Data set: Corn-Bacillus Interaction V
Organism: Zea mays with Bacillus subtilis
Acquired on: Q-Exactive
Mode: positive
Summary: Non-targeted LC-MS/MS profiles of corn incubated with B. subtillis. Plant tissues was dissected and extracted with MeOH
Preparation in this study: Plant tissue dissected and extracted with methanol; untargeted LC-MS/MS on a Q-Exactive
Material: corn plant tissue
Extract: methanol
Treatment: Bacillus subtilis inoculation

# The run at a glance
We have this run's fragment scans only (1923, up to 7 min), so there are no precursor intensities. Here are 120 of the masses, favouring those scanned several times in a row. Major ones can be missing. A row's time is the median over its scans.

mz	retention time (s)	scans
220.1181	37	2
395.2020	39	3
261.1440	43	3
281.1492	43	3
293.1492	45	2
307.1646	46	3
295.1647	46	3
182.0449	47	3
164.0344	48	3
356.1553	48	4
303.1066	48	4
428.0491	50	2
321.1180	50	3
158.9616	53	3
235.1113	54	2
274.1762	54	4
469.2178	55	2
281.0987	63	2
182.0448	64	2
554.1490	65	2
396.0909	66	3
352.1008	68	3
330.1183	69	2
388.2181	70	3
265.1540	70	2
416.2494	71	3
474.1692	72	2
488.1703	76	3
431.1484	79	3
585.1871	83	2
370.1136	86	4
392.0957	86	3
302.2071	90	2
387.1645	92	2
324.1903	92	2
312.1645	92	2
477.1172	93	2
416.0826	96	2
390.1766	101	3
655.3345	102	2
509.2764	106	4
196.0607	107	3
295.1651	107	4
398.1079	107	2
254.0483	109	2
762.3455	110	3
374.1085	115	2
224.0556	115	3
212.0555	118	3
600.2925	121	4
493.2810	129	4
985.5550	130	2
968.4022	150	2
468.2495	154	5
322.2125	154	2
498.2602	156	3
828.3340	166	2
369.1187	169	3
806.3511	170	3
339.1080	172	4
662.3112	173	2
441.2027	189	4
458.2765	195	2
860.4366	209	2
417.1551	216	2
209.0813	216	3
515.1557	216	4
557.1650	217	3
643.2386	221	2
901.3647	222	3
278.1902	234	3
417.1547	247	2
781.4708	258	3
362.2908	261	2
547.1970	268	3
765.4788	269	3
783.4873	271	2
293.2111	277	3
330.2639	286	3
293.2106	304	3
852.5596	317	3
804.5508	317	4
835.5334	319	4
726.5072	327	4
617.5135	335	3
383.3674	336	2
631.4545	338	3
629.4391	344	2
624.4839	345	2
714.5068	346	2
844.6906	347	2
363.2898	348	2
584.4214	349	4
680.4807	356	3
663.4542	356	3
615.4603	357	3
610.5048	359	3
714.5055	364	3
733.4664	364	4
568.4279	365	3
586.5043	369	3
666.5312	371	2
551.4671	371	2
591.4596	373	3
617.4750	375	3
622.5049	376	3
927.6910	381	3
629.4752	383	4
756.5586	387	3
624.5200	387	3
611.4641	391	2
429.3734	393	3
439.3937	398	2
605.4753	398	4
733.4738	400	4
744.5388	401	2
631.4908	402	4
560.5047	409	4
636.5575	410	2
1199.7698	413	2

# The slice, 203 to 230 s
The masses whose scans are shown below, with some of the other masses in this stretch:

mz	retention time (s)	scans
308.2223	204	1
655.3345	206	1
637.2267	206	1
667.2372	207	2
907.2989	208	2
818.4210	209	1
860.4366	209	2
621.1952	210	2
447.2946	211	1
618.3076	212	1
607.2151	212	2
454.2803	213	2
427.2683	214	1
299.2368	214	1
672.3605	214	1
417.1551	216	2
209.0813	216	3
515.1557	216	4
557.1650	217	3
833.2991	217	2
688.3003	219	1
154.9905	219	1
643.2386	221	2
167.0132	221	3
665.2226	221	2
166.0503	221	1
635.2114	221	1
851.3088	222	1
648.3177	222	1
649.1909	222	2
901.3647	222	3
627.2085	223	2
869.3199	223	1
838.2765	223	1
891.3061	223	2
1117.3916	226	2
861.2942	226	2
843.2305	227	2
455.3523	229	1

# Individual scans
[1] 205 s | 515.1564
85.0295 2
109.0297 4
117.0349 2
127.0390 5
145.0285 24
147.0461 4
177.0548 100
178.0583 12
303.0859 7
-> C26H27O11+; most likely C26H26O11 as [M+H]+. No structure assigned. Class: Cinnamic acids and derivatives.
Fragment ions:
- m/z 303.0859 C16H15O6+
- m/z 177.0548 C10H9O3+
- m/z 145.0285 C9H5O2+
- m/z 127.0390 C6H7O3+
Possible structures for C26H28O12 [M+H-H2O]+ (probability):
- COc1cc(C=CC(=O)OC2C(O)C(O)C(O)C(OC(=O)C=Cc3ccc(O)c(OC)c3)C2O)ccc1O 0.09
- COc1cc(C=CC(=O)OC2C(O)C(O)C(OC(=O)C=Cc3ccc(O)c(OC)c3)C(O)C2O)ccc1O 0.06
- none of these 0.85

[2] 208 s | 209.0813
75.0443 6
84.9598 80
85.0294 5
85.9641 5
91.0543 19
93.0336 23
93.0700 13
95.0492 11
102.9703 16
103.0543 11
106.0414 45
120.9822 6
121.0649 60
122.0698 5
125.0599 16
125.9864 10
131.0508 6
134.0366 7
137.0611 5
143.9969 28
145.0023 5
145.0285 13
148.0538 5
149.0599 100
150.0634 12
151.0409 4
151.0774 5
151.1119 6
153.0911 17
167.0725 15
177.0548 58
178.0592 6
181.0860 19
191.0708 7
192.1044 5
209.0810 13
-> [M+H]+ of C11H12O4; probably Sinapaldehyde, COc1cc(C=CC=O)cc(OC)c1O or a near isomer.
Fragment ions:
- m/z 209.0810 C11H13O4+ (precursor)
- m/z 191.0708 C11H11O3+ (loss of H2O)
- m/z 181.0860 C10H13O3+ (loss of CO)
- m/z 177.0548 C10H9O3+ (loss of CH4O)
- m/z 153.0911 C9H13O2+ (loss of C2O2)
- m/z 149.0599 C9H9O2+ (loss of C2H4O2)
- m/z 145.0285 C9H5O2+
- m/z 125.0599 C7H9O2+ (loss of C4H4O2)
- m/z 121.0649 C8H9O+ (loss of C3H4O3)
- m/z 106.0414 C7H6O+•
- m/z 103.0543 C8H7+ (loss of C3H6O4)
- m/z 95.0492 C6H7O+ (loss of C5H6O3)
- m/z 93.0700 C7H9+ (loss of C4H4O4)
- m/z 93.0336 C6H5O+ (loss of C5H8O3)
- m/z 91.0543 C7H7+ (loss of C4H6O4)
- m/z 85.0294 C4H5O2+ (loss of C7H8O2)
- m/z 75.0443 C3H7O2+ (loss of C8H6O2)
Possible structures for C11H12O4 [M+H]+ (probability):
- Sinapaldehyde, COc1cc(C=CC=O)cc(OC)c1O 0.47
- COc1cc(C2(C=O)CC2)cc(O)c1O 0.08
- none of these 0.45

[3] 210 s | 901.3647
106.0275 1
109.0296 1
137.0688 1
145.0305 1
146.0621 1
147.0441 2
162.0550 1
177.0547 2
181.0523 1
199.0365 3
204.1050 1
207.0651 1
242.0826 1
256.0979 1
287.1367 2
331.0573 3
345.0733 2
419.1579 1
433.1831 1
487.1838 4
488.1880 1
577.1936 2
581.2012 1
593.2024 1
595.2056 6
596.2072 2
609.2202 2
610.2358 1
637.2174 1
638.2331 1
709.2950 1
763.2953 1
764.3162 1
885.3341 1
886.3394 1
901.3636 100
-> Best ion formula, uncertain: C48H54N4NaO12+. Another ion of the same compound would help confirm this.
Fragment ions:
- m/z 901.3636 C48H54N4NaO12+ (precursor)
- m/z 886.3394 C47H51N4NaO12+•
- m/z 885.3341 C47H50N4NaO12+ (loss of CH4)
- m/z 256.0979 C15H14NO3+
- m/z 242.0826 C14H12NO3+
- m/z 199.0365 C10H8NaO3+
- m/z 181.0523 C12H7NO+•
- m/z 177.0547 C10H9O3+
- m/z 162.0550 C9H8NO2+
- m/z 147.0441 C9H7O2+
- m/z 137.0688 C5H10N2NaO+

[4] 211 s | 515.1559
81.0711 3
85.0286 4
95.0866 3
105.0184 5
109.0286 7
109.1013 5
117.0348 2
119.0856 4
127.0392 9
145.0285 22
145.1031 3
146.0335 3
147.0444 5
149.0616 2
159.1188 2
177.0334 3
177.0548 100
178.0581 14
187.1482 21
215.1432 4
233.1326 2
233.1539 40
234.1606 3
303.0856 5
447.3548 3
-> Best ion formula, uncertain: C26H27O11+.
Fragment ions:
- m/z 303.0856 C16H15O6+
- m/z 233.1539 C15H21O2+
- m/z 215.1432 C15H19O+
- m/z 187.1482 C14H19+
- m/z 177.0548 C10H9O3+
- m/z 147.0444 C9H7O2+
- m/z 145.0285 C9H5O2+
- m/z 127.0392 C6H7O3+
- m/z 119.0856 C9H11+
- m/z 109.1013 C8H13+
- m/z 109.0286 C6H5O2+
- m/z 105.0184 C3H5O4+
Possible structures for C26H28O12 [M+H-H2O]+ (probability):
- COc1cc(C=CC(=O)OC2C(O)C(O)C(O)C(OC(=O)C=Cc3ccc(O)c(OC)c3)C2O)ccc1O 0.09
- COc1cc(C=CC(=O)OC2C(O)C(O)C(OC(=O)C=Cc3ccc(O)c(OC)c3)C(O)C2O)ccc1O 0.06
- none of these 0.85

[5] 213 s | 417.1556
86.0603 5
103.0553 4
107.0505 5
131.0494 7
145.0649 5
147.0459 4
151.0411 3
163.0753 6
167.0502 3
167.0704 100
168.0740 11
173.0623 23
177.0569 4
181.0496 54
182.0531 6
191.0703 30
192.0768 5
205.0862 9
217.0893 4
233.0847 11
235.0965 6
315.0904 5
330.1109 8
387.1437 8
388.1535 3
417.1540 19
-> Ion formula C22H25O8+; adduct and structure open.
Fragment ions:
- m/z 417.1540 C22H25O8+ (precursor)
- m/z 387.1437 C21H23O7+ (loss of CH2O)
- m/z 235.0965 C13H15O4+ (loss of C9H10O4)
- m/z 205.0862 C12H13O3+
- m/z 191.0703 C11H11O3+
- m/z 181.0496 C9H9O4+
- m/z 167.0704 C9H11O3+
- m/z 163.0753 C10H11O2+
- m/z 145.0649 C10H9O+
- m/z 131.0494 C9H7O+

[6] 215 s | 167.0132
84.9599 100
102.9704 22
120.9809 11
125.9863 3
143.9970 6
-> Likely inorganic or metal-containing ion.

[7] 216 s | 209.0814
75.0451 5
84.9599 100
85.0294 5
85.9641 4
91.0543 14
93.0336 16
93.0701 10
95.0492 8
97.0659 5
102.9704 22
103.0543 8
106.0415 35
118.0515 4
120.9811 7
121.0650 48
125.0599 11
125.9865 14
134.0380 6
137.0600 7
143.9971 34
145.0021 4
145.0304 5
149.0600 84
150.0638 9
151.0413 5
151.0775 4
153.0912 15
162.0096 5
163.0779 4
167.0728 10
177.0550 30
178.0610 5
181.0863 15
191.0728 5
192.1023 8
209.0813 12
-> Ion formula C11H13O4+; adduct and structure open.
Fragment ions:
- m/z 209.0813 C11H13O4+ (precursor)
- m/z 181.0863 C10H13O3+ (loss of CO)
- m/z 177.0550 C10H9O3+ (loss of CH4O)
- m/z 153.0912 C9H13O2+ (loss of C2O2)
- m/z 149.0600 C9H9O2+ (loss of C2H4O2)
- m/z 137.0600 C8H9O2+ (loss of C3H4O2)
- m/z 125.0599 C7H9O2+ (loss of C4H4O2)
- m/z 121.0650 C8H9O+ (loss of C3H4O3)
- m/z 106.0415 C7H6O+•
- m/z 103.0543 C8H7+ (loss of C3H6O4)
- m/z 95.0492 C6H7O+ (loss of C5H6O3)
- m/z 93.0701 C7H9+ (loss of C4H4O4)
- m/z 93.0336 C6H5O+ (loss of C5H8O3)
- m/z 91.0543 C7H7+ (loss of C4H6O4)
- m/z 85.0294 C4H5O2+ (loss of C7H8O2)
- m/z 75.0451 C3H7O2+ (loss of C8H6O2)

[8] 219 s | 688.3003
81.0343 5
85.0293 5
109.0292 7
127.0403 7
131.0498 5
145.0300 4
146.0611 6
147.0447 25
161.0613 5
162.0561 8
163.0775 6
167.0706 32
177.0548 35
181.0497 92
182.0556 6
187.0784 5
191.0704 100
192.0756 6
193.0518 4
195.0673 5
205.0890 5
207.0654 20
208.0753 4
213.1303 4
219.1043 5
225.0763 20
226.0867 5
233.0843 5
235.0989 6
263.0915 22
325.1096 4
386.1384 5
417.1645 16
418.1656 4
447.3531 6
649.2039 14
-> Low-mass fragments fit 109.0292 C6H5O2+, 81.0343 C5H5O+.

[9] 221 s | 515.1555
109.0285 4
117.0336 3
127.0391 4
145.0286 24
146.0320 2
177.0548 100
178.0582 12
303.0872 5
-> C26H27O11+; most likely C26H26O11 as [M+H]+. No structure assigned.
Fragment ions:
- m/z 303.0872 C16H15O6+
- m/z 177.0548 C10H9O3+
- m/z 145.0286 C9H5O2+
Possible structures for C26H28O12 [M+H-H2O]+ (probability):
- COc1cc(C=CC(=O)OC2C(O)C(O)C(O)C(OC(=O)C=Cc3ccc(O)c(OC)c3)C2O)ccc1O 0.09
- COc1cc(C=CC(=O)OC2C(O)C(O)C(OC(=O)C=Cc3ccc(O)c(OC)c3)C(O)C2O)ccc1O 0.06
- none of these 0.85

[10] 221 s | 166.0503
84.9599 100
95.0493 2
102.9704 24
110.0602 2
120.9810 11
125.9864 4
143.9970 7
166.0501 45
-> Probably not a sample metabolite as such: calcium adduct ion, CaC2H12N3O3+.

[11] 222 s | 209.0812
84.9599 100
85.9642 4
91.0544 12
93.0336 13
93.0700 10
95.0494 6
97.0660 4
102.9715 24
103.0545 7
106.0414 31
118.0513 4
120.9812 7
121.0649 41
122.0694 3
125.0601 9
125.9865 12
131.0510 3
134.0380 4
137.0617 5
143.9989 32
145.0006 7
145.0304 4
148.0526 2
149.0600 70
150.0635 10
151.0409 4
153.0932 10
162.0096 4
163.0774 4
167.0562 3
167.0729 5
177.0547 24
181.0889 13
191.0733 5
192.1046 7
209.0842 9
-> Ion formula C11H13O4+; adduct and structure open.
Fragment ions:
- m/z 177.0547 C10H9O3+ (loss of CH4O)
- m/z 149.0600 C9H9O2+ (loss of C2H4O2)
- m/z 125.0601 C7H9O2+ (loss of C4H4O2)
- m/z 121.0649 C8H9O+ (loss of C3H4O3)
- m/z 106.0414 C7H6O+•
- m/z 103.0545 C8H7+ (loss of C3H6O4)
- m/z 95.0494 C6H7O+ (loss of C5H6O3)
- m/z 93.0700 C7H9+ (loss of C4H4O4)
- m/z 93.0336 C6H5O+ (loss of C5H8O3)
- m/z 91.0544 C7H7+ (loss of C4H6O4)

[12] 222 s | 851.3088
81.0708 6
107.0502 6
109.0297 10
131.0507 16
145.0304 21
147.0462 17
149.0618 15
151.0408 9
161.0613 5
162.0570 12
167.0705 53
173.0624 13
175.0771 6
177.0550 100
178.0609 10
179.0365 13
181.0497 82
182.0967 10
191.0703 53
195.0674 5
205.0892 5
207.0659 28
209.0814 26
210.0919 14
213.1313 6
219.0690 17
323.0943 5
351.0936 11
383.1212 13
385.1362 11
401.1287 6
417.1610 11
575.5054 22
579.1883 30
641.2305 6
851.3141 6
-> Best ion formula, uncertain: C44H51O17+. Another ion of the same compound would help confirm this.
Fragment ions:
- m/z 851.3141 C44H51O17+ (precursor)
- m/z 579.1883 C31H31O11+
- m/z 417.1610 C15H29O13+
- m/z 401.1287 C14H25O13+
- m/z 385.1362 C14H25O12+
- m/z 351.0936 C13H19O11+
- m/z 209.0814 C11H13O4+
- m/z 207.0659 C11H11O4+
- m/z 191.0703 C11H11O3+
- m/z 181.0497 C9H9O4+
- m/z 177.0550 C10H9O3+
- m/z 167.0705 C9H11O3+
- m/z 107.0502 C7H7O+
- m/z 81.0708 C6H9+

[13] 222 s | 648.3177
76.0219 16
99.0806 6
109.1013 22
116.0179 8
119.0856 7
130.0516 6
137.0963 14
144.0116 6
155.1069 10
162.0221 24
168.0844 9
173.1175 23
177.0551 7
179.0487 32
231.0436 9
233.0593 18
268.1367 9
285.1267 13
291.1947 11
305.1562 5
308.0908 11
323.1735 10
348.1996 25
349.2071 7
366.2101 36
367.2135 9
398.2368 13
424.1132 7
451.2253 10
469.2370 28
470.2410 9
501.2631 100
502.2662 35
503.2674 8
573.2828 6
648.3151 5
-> Low-mass fragments fit 119.0856 C9H11+, 109.1013 C8H13+.

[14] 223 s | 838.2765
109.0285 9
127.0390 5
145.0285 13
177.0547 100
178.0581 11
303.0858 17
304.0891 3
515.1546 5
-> Smiglaside C (Not validated), COc1cc(C=CC(=O)OCC2OC(CO)(OC3OC(COC(C)=O)C(OC(C)=O)C(O)C3OC(C)=O)C(OC(=O)C=Cc3ccc(O)c(OC)c3)C2O)ccc1O or a close isomer (C38H44O20, [M+NH4]+).
Fragment ions:
- m/z 515.1546 C26H27O11+
- m/z 303.0858 C16H15O6+
- m/z 177.0547 C10H9O3+
- m/z 145.0285 C9H5O2+
- m/z 127.0390 C6H7O3+
- m/z 109.0285 C6H5O2+
Possible structures for C38H44O20 [M+NH4]+ (probability):
- Smiglaside C (Not validated), COc1cc(C=CC(=O)OCC2OC(CO)(OC3OC(COC(C)=O)C(OC(C)=O)C(O)C3OC(C)=O)C(OC(=O)C=Cc3ccc(O)c(OC)c3)C2O)ccc1O 0.35
- COc1cc(C=CC(=O)OCC2OC(COC(C)=O)(OC3OC(COC(C)=O)C(O)C(O)C3O)C(OC(=O)C=Cc3ccc(O)c(OC)c3)C2OC(C)=O)ccc1O 0.03
- none of these 0.62

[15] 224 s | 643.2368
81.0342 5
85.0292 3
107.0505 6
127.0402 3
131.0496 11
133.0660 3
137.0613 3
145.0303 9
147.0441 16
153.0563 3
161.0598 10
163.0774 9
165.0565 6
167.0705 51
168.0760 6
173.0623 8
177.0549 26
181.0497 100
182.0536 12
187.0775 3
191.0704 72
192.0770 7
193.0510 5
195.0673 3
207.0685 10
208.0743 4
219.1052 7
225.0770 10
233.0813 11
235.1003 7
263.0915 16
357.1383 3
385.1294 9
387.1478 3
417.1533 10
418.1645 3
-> [M+H]+ of C33H38O13. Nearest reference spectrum HDPP-syringaresinol, COc1cc(C(=O)C(CO)Oc2c(OC)cc(C3OCC4C(c5cc(OC)c(O)c(OC)c5)OCC34)cc2OC)cc(OC)c1O; the fit is partial, so an isomer is as likely.
Fragment ions:
- m/z 417.1533 C22H25O8+
- m/z 385.1294 C21H21O7+
- m/z 357.1383 C13H25O11+
- m/z 263.0915 C14H15O5+
- m/z 233.0813 C13H13O4+
- m/z 225.0770 C11H13O5+
- m/z 191.0704 C11H11O3+
- m/z 181.0497 C9H9O4+
- m/z 167.0705 C9H11O3+
- m/z 161.0598 C10H9O2+
- m/z 131.0496 C9H7O+
- m/z 81.0342 C5H5O+

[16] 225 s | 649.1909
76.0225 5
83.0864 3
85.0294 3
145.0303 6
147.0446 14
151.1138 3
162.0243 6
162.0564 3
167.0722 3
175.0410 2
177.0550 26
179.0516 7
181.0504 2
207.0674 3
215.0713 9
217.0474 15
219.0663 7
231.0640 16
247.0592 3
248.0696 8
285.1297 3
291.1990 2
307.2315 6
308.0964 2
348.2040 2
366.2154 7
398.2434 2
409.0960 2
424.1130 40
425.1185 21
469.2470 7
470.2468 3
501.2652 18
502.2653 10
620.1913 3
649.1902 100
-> Best ion formula, uncertain: C32H34NaO13+.
Fragment ions:
- m/z 649.1902 C32H34NaO13+ (precursor)
- m/z 424.1130 C21H21NaO8+•
- m/z 285.1297 C12H22NaO6+
- m/z 231.0640 C11H12NaO4+
- m/z 219.0663 C12H11O4+
- m/z 217.0474 C10H10NaO4+
- m/z 215.0713 C13H11O3+
- m/z 181.0504 C9H9O4+
- m/z 177.0550 C10H9O3+
- m/z 147.0446 C9H7O2+
- m/z 85.0294 C4H5O2+
- m/z 83.0864 C6H11+

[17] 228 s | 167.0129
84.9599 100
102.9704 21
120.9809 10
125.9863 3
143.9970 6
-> Probably not a sample metabolite as such: calcium adduct ion, CaC5H7N2O2+.

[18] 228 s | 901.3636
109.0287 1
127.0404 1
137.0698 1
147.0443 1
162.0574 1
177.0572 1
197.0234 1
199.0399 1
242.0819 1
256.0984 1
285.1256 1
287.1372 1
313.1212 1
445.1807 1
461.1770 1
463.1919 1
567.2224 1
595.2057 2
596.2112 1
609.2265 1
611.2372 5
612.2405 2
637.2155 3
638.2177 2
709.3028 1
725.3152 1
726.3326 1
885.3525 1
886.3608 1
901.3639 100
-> C48H54N4NaO12+; most likely C48H54N4O12 as [M+Na]+. No structure assigned. Another ion of the same compound would help confirm this.
Fragment ions:
- m/z 901.3639 C48H54N4NaO12+ (precursor)
- m/z 287.1372 C14H20N2NaO3+
- m/z 285.1256 C19H18NaO+
- m/z 256.0984 C15H14NO3+
- m/z 242.0819 C14H12NO3+
- m/z 199.0399 C12H7O3+
- m/z 177.0572 C13H7N+•
- m/z 147.0443 C9H7O2+
- m/z 109.0287 C6H5O2+

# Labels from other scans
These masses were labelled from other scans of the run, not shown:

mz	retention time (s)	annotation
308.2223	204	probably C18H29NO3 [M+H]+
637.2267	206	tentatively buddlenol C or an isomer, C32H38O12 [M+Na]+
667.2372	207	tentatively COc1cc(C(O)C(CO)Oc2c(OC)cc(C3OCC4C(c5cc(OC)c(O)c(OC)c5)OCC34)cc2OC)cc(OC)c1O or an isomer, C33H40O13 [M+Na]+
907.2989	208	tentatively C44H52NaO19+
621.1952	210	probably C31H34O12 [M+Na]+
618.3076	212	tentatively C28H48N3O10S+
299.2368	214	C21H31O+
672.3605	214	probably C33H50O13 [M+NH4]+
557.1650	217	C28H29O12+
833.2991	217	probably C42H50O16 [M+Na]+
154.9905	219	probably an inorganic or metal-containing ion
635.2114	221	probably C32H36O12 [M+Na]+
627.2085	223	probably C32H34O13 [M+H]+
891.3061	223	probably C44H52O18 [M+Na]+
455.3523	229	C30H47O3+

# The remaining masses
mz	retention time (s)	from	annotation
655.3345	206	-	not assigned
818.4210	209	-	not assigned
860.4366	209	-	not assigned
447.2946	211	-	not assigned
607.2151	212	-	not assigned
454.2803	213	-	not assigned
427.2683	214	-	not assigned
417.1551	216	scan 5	C22H25O8+
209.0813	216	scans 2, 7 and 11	likely Sinapaldehyde or an isomer, C11H12O4 [M+H]+
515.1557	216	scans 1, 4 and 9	probably C26H26O11 [M+H]+
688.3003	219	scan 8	not assigned
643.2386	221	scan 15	tentatively HDPP-syringaresinol or an isomer, C33H38O13 [M+H]+
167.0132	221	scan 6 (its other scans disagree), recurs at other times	probably an inorganic or metal-containing ion (perhaps background, or a peak's tail)
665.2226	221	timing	probably [M+Na]+ of the molecule that gives 643.2386 (tentatively HDPP-syringaresinol or an isomer)
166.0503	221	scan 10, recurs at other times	probably a calcium adduct ion (perhaps background, or a peak's tail)
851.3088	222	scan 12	tentatively C44H51O17+
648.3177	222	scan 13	not assigned
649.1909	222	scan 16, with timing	probably [M+Na]+ of the molecule that gives 627.2085 (C32H34O13)
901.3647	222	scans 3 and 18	probably C48H54N4O12 [M+Na]+
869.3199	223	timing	probably [M+H]+ of the molecule that gives 891.3061 (C44H52O18)
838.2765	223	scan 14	Smiglaside C (Not validated) or an isomer, C38H44O20 [M+NH4]+
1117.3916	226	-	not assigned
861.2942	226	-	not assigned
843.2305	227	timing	probably [M+Na]+ of the molecule that gives 838.2765 (Smiglaside C (Not validated) or an isomer)

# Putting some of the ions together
- At 221 s, 2 masses probably come from one molecule, tentatively HDPP-syringaresinol or an isomer (C33H38O13): 643.2386 [M+H]+ and 665.2226 [M+Na]+.
- At 223 s, 2 masses probably come from one molecule, C32H34O13: 627.2085 [M+H]+ and 649.1909 [M+Na]+.
- At 223 s, 2 masses probably come from one molecule, Smiglaside C (Not validated) or an isomer (C38H44O20): 838.2765 [M+NH4]+ and 843.2305 [M+Na]+.
- At 223 s, 2 masses probably come from one molecule, C44H52O18: 891.3061 [M+Na]+ and 869.3199 [M+H]+.